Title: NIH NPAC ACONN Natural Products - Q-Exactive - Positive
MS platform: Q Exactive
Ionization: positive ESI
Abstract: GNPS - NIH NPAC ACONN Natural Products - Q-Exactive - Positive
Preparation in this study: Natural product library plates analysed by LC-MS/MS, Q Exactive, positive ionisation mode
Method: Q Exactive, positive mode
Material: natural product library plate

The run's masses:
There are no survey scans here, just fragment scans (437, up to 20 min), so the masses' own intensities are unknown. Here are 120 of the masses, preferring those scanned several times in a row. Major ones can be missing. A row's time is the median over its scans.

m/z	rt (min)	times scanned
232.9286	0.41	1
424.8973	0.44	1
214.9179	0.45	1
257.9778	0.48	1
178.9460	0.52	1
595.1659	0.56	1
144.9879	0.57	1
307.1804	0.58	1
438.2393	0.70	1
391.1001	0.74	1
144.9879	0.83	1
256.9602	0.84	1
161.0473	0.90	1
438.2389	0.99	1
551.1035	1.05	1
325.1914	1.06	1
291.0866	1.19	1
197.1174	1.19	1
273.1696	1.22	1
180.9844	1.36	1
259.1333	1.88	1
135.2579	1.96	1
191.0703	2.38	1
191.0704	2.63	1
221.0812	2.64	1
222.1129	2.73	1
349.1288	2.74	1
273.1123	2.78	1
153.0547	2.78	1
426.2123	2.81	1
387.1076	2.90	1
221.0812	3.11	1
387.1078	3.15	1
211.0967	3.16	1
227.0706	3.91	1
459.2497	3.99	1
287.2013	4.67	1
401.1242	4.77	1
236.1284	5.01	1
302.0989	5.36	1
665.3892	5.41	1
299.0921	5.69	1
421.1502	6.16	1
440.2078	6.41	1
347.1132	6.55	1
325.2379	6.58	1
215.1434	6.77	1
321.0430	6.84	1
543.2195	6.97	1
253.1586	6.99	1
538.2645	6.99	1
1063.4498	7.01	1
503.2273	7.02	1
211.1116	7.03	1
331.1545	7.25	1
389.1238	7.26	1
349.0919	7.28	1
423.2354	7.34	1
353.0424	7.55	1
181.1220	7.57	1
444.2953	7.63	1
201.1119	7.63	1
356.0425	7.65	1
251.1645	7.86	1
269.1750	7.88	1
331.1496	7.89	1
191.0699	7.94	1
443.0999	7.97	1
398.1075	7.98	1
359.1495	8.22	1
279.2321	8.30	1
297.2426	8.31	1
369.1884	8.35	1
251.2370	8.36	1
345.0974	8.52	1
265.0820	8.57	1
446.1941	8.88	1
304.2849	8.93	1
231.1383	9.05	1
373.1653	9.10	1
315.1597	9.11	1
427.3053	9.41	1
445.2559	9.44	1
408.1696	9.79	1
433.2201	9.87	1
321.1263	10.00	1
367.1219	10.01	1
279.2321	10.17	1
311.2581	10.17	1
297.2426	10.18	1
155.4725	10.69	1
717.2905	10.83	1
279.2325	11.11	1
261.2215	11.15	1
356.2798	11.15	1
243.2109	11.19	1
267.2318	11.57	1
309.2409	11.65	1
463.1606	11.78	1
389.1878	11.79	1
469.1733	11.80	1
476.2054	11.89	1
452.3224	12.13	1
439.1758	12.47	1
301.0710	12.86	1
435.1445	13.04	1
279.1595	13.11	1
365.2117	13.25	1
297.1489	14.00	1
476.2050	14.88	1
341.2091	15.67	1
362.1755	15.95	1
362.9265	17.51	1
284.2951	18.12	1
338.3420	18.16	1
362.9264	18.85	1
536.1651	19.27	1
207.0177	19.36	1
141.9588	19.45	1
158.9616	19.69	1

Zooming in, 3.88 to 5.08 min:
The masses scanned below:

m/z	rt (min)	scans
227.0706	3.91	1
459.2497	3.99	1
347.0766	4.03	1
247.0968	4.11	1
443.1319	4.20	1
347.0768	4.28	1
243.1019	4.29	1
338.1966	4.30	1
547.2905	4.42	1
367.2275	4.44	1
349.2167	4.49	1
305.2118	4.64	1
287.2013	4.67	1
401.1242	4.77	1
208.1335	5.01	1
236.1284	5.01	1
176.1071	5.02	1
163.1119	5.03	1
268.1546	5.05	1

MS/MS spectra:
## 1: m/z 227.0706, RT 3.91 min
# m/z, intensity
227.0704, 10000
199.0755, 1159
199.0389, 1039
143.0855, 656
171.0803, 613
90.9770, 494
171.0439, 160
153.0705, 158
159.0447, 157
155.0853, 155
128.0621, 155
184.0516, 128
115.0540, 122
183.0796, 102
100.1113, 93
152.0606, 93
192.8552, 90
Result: Ion formula C14H11O3+; adduct and structure open. Class: Coumarins and derivatives.
Assigned peaks:
- 115.0540: C9H7+
- 128.0621: C10H8+•
- 143.0855: C11H11+ loss of C3O3
- 153.0705: C12H9+ loss of C2H2O3
- 155.0853: C12H11+ loss of C2O3
- 159.0447: C10H7O2+ loss of C4H4O
- 171.0439: C11H7O2+ loss of C3H4O
- 171.0803: C12H11O+ loss of C2O2
- 183.0796: C13H11O+ loss of CO2
- 184.0516: C12H8O2+•
- 199.0389: C12H7O3+ loss of C2H4
- 199.0755: C13H11O2+ loss of CO
- 227.0704: precursor

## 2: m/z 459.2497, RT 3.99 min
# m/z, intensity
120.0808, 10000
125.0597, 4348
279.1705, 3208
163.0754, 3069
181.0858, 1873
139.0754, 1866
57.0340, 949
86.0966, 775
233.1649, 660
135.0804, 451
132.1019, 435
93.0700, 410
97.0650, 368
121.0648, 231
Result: Best ion formula, uncertain: C25H35N2O6+.
Assigned peaks:
- 57.0340: C3H5O+
- 86.0966: C5H12N+
- 93.0700: C7H9+
- 120.0808: C8H10N+
- 125.0597: C7H9O2+
- 132.1019: C6H14NO2+
- 135.0804: C9H11O+
- 139.0754: C8H11O2+
- 163.0754: C10H11O2+
- 181.0858: C10H13O3+
- 233.1649: C14H21N2O+
- 279.1705: C15H23N2O3+

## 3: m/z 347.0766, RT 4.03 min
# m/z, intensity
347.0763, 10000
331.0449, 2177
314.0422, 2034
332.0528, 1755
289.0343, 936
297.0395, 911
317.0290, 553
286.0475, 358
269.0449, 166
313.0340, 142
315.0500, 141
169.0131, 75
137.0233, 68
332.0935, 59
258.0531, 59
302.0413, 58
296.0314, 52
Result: Level 2: Axillarin | C17H14O8 | [M+H]+ | COc1c(O)cc2oc(-c3ccc(O)c(O)c3)c(OC)c(=O)c2c1O. Class: Phenylpropanoids and polyketides / Flavonoids.
Assigned peaks:
- 137.0233: C7H5O3+
- 169.0131: C7H5O5+
- 269.0449: C15H9O5+ loss of C2H6O3
- 286.0475: C15H10O6+•
- 289.0343: C14H9O7+ loss of C3H6O
- 297.0395: C16H9O6+
- 313.0340: C16H9O7+
- 314.0422: C16H10O7+•
- 315.0500: C16H11O7+ loss of CH4O
- 317.0290: C15H9O8+ loss of C2H6
- 331.0449: C16H11O8+ loss of CH4
- 332.0528: C16H12O8+•
- 347.0763: precursor

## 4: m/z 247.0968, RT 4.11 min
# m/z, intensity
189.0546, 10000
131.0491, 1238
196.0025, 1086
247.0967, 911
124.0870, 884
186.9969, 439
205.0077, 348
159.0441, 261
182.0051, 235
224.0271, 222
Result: Tentatively 7-methoxy-8-(3-oxobutyl)chromen-2-one, COc1ccc2ccc(=O)oc2c1CCC(C)=O or a related isomer (C14H14O4, [M+H]+). Class: Coumarins and derivatives.
Ranked candidates for C14H14O4 [M+H]+:
- 7-methoxy-8-(3-oxobutyl)chromen-2-one, COc1ccc2ccc(=O)oc2c1CCC(C)=O (0.42)
- other (0.58)
Assigned peaks:
- 131.0491: C9H7O+
- 189.0546: C11H9O3+ loss of C3H6O
- 247.0967: precursor

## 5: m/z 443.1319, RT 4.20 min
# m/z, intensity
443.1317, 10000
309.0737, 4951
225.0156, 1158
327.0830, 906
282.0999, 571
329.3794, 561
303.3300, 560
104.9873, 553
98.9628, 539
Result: Best ion formula, uncertain: C21H24NaO9+.
Assigned peaks:
- 225.0156: C11H6NaO4+
- 309.0737: C16H14NaO5+
- 327.0830: C16H16NaO6+
- 443.1317: precursor

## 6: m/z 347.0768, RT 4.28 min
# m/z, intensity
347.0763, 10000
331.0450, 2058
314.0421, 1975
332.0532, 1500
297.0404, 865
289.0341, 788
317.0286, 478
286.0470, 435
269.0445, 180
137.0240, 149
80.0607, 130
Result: Level 3: C17H14O8 | [M+H]+ | Axillarin or isomer | COc1c(O)cc2oc(-c3ccc(O)c(O)c3)c(OC)c(=O)c2c1O. (Phenylpropanoids and polyketides > Flavonoids).
Assigned peaks:
- 137.0240: C7H5O3+
- 269.0445: C15H9O5+ loss of C2H6O3
- 286.0470: C15H10O6+•
- 289.0341: C14H9O7+ loss of C3H6O
- 297.0404: C16H9O6+
- 314.0421: C16H10O7+•
- 317.0286: C15H9O8+ loss of C2H6
- 331.0450: C16H11O8+ loss of CH4
- 332.0532: C16H12O8+•
- 347.0763: precursor

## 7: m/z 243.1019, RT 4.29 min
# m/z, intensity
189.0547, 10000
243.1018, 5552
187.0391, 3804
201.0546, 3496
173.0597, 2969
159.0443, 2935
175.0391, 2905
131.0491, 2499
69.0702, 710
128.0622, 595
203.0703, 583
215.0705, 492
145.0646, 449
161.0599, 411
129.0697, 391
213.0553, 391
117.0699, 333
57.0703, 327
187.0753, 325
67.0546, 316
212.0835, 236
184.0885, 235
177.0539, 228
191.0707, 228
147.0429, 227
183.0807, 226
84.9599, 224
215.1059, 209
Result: Ion formula C15H15O3+; adduct and structure open. Class: Coumarins and derivatives.
Assigned peaks:
- 69.0702: C5H9+
- 131.0491: C9H7O+
- 145.0646: C10H9O+ loss of C5H6O2
- 159.0443: C10H7O2+ loss of C5H8O
- 161.0599: C10H9O2+ loss of C5H6O
- 173.0597: C11H9O2+ loss of C4H6O
- 175.0391: C10H7O3+ loss of C5H8
- 187.0391: C11H7O3+ loss of C4H8
- 189.0547: C11H9O3+ loss of C4H6
- 201.0546: C12H9O3+ loss of C3H6
- 203.0703: C12H11O3+ loss of C3H4
- 215.0705: C13H11O3+ loss of C2H4
- 243.1018: precursor

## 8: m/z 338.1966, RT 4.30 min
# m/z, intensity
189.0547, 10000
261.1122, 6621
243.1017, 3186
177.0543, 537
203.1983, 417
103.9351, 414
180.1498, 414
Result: Ion C18H28NO5+, likely [M+NH4]+ of C18H24O5; structure open. Some main peaks are unassigned, so the spectrum may be mixed.

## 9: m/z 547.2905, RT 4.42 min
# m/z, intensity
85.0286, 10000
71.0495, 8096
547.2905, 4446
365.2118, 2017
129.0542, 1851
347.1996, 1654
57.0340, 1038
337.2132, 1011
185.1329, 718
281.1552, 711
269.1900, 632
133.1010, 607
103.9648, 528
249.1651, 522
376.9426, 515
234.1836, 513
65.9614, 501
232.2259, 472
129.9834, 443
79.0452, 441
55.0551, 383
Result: Best ion formula, uncertain: C30H43O9+.
Assigned peaks:
- 57.0340: C3H5O+
- 71.0495: C4H7O+
- 85.0286: C4H5O2+
- 129.0542: C6H9O3+
- 133.1010: C10H13+
- 185.1329: C14H17+
- 269.1900: C19H25O+
- 365.2118: C24H29O3+
- 547.2905: precursor

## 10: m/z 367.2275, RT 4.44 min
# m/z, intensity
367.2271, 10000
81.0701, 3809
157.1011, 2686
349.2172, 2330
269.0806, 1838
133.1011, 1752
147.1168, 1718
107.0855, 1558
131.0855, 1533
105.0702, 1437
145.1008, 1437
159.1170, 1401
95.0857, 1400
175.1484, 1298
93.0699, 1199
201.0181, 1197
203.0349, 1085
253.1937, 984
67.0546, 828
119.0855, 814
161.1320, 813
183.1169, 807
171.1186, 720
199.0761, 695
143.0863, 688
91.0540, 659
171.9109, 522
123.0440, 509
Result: Ion formula C24H31O3+; adduct and structure open. Class: Steroids and steroid derivatives.
Assigned peaks:
- 67.0546: C5H7+
- 81.0701: C6H9+
- 91.0540: C7H7+
- 93.0699: C7H9+
- 95.0857: C7H11+
- 105.0702: C8H9+
- 107.0855: C8H11+
- 119.0855: C9H11+
- 123.0440: C7H7O2+
- 131.0855: C10H11+
- 133.1011: C10H13+
- 143.0863: C11H11+
- 145.1008: C11H13+
- 147.1168: C11H15+
- 157.1011: C12H13+
- 159.1170: C12H15+
- 161.1320: C12H17+
- 175.1484: C13H19+
- 183.1169: C14H15+
- 199.0761: C13H11O2+
- 349.2172: C24H29O2+ loss of H2O
- 367.2271: precursor

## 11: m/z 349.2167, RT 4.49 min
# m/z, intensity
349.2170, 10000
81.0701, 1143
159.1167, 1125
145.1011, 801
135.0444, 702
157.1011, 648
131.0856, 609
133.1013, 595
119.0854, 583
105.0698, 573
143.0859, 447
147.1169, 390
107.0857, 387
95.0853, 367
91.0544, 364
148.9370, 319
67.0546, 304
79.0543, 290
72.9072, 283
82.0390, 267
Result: Best ion formula, uncertain: C24H29O2+.
Assigned peaks:
- 67.0546: C5H7+
- 79.0543: C6H7+
- 81.0701: C6H9+
- 91.0544: C7H7+
- 95.0853: C7H11+
- 105.0698: C8H9+
- 107.0857: C8H11+
- 119.0854: C9H11+
- 131.0856: C10H11+
- 133.1013: C10H13+
- 135.0444: C8H7O2+
- 143.0859: C11H11+
- 145.1011: C11H13+
- 147.1169: C11H15+
- 157.1011: C12H13+
- 159.1167: C12H15+
- 349.2170: precursor

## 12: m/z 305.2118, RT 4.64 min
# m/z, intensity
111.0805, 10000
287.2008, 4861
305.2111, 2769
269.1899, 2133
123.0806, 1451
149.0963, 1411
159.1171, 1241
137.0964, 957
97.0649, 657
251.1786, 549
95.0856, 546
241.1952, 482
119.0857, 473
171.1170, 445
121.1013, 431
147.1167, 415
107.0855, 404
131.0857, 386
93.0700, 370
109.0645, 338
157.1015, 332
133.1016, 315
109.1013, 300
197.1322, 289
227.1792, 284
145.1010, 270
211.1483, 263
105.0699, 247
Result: Ion C19H29O3+, likely [M+H]+ of C19H28O3; structure open.
Ranked candidates for C19H28O3 [M+H]+:
- CC1=C2CCC34CC(CCC3C2(C)CCC1=O)C(O)(CO)C4 (0.35)
- other (0.65)
Assigned peaks:
- 95.0856: C7H11+
- 97.0649: C6H9O+
- 107.0855: C8H11+
- 111.0805: C7H11O+
- 119.0857: C9H11+
- 121.1013: C9H13+
- 123.0806: C8H11O+
- 137.0964: C9H13O+
- 147.1167: C11H15+
- 149.0963: C10H13O+
- 159.1171: C12H15+
- 171.1170: C13H15+
- 241.1952: C18H25+ loss of CH2O2 + H2O
- 251.1786: C19H23+ loss of 3 H2O
- 269.1899: C19H25O+ loss of 2 H2O
- 287.2008: C19H27O2+ loss of H2O
- 305.2111: precursor

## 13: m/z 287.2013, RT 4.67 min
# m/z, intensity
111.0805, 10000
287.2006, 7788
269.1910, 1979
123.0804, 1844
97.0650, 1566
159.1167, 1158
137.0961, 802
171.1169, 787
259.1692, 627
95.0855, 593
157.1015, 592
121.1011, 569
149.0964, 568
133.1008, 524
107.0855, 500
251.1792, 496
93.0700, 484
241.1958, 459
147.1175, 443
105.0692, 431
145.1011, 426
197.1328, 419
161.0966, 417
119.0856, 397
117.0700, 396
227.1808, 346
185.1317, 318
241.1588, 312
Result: Comes out with scan 12, and together they fit one molecule, C19H28O3, as [M+H]+ there and [M+H-H2O]+ here. The ion is then C19H27O2+.
Assigned peaks:
- 93.0700: C7H9+
- 95.0855: C7H11+
- 97.0650: C6H9O+
- 105.0692: C8H9+
- 107.0855: C8H11+
- 111.0805: C7H11O+
- 121.1011: C9H13+
- 123.0804: C8H11O+
- 133.1008: C10H13+
- 137.0961: C9H13O+
- 145.1011: C11H13+
- 147.1175: C11H15+
- 149.0964: C10H13O+
- 157.1015: C12H13+
- 159.1167: C12H15+
- 161.0966: C11H13O+
- 171.1169: C13H15+
- 197.1328: C15H17+ loss of C4H10O2
- 241.1958: C18H25+ loss of CH2O2
- 251.1792: C19H23+ loss of 2 H2O
- 259.1692: C17H23O2+ loss of C2H4
- 269.1910: C19H25O+ loss of H2O
- 287.2006: precursor

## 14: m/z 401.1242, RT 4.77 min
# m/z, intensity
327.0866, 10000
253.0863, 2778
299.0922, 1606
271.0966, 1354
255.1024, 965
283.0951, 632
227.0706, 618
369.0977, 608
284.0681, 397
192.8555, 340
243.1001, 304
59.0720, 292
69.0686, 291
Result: Ion C21H21O8+, likely [M+H]+ of C21H20O8; structure open.
Assigned peaks:
- 227.0706: C14H11O3+
- 253.0863: C16H13O3+
- 255.1024: C16H15O3+
- 271.0966: C16H15O4+
- 299.0922: C17H15O5+
- 327.0866: C18H15O6+ loss of C3H6O2
- 369.0977: C20H17O7+ loss of CH4O

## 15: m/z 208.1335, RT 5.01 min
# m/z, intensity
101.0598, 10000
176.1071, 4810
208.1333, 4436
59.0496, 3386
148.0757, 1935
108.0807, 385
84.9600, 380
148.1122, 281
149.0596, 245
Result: Ion formula C12H18NO2+; adduct and structure open.
Assigned peaks:
- 59.0496: C3H7O+
- 101.0598: C5H9O2+
- 148.0757: C9H10NO+ loss of C3H8O
- 176.1071: C11H14NO+ loss of CH4O
- 208.1333: precursor

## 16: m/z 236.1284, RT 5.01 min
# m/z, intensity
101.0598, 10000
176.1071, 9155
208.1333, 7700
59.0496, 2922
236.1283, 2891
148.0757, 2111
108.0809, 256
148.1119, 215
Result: Ion formula C13H18NO3+; adduct and structure open.
Assigned peaks:
- 59.0496: C3H7O+
- 101.0598: C5H9O2+
- 148.0757: C9H10NO+ loss of C4H8O2
- 176.1071: C11H14NO+ loss of C2H4O2
- 208.1333: C12H18NO2+ loss of CO
- 236.1283: precursor

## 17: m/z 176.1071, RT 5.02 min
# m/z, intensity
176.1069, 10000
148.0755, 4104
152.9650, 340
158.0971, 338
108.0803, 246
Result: Ion formula C11H14NO+; adduct and structure open. May be an in-source fragment.
Assigned peaks:
- 108.0803: C7H10N+ loss of C4H4O
- 148.0755: C9H10NO+ loss of C2H4
- 158.0971: C11H12N+ loss of H2O
- 176.1069: precursor

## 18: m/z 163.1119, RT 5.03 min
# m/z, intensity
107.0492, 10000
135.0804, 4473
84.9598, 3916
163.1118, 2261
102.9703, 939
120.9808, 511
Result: Ion formula C11H15O+; adduct and structure open.
Assigned peaks:
- 107.0492: C7H7O+ loss of C4H8
- 135.0804: C9H11O+ loss of C2H4
- 163.1118: precursor

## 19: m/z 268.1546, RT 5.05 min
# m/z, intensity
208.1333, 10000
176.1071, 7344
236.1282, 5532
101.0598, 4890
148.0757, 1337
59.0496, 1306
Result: Ion formula C14H22NO4+; adduct and structure open.
Assigned peaks:
- 59.0496: C3H7O+
- 101.0598: C5H9O2+
- 148.0757: C9H10NO+
- 176.1071: C11H14NO+ loss of C3H8O3
- 208.1333: C12H18NO2+ loss of C2H4O2
- 236.1282: C13H18NO3+ loss of CH4O

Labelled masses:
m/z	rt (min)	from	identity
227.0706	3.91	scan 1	C14H11O3+
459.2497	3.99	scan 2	tentatively C25H35N2O6+
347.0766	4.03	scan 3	putatively Axillarin, C17H14O8 [M+H]+
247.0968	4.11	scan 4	tentatively 7-methoxy-8-(3-oxobutyl)chromen-2-one or an isomer, C14H14O4 [M+H]+
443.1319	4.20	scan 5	tentatively C21H24NaO9+
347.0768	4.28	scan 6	tentatively Axillarin or an isomer, C17H14O8 [M+H]+
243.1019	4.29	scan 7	C15H15O3+
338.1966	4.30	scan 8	probably C18H24O5 [M+NH4]+ (the spectrum may be mixed)
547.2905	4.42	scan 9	tentatively C30H43O9+
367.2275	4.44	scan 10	C24H31O3+
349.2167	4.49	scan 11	tentatively C24H29O2+
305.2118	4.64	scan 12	probably C19H28O3 [M+H]+
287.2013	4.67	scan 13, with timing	probably [M+H-H2O]+ of the molecule that gives 305.2118 (C19H28O3)
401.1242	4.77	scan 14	probably C21H20O8 [M+H]+
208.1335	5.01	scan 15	C12H18NO2+
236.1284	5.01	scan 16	C13H18NO3+
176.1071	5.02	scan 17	C11H14NO+
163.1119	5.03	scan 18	C11H15O+
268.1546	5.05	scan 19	C14H22NO4+

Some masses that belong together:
- At 4.64 min, 2 masses probably come from one molecule, C19H28O3: 305.2118 [M+H]+ and 287.2013 [M+H-H2O]+.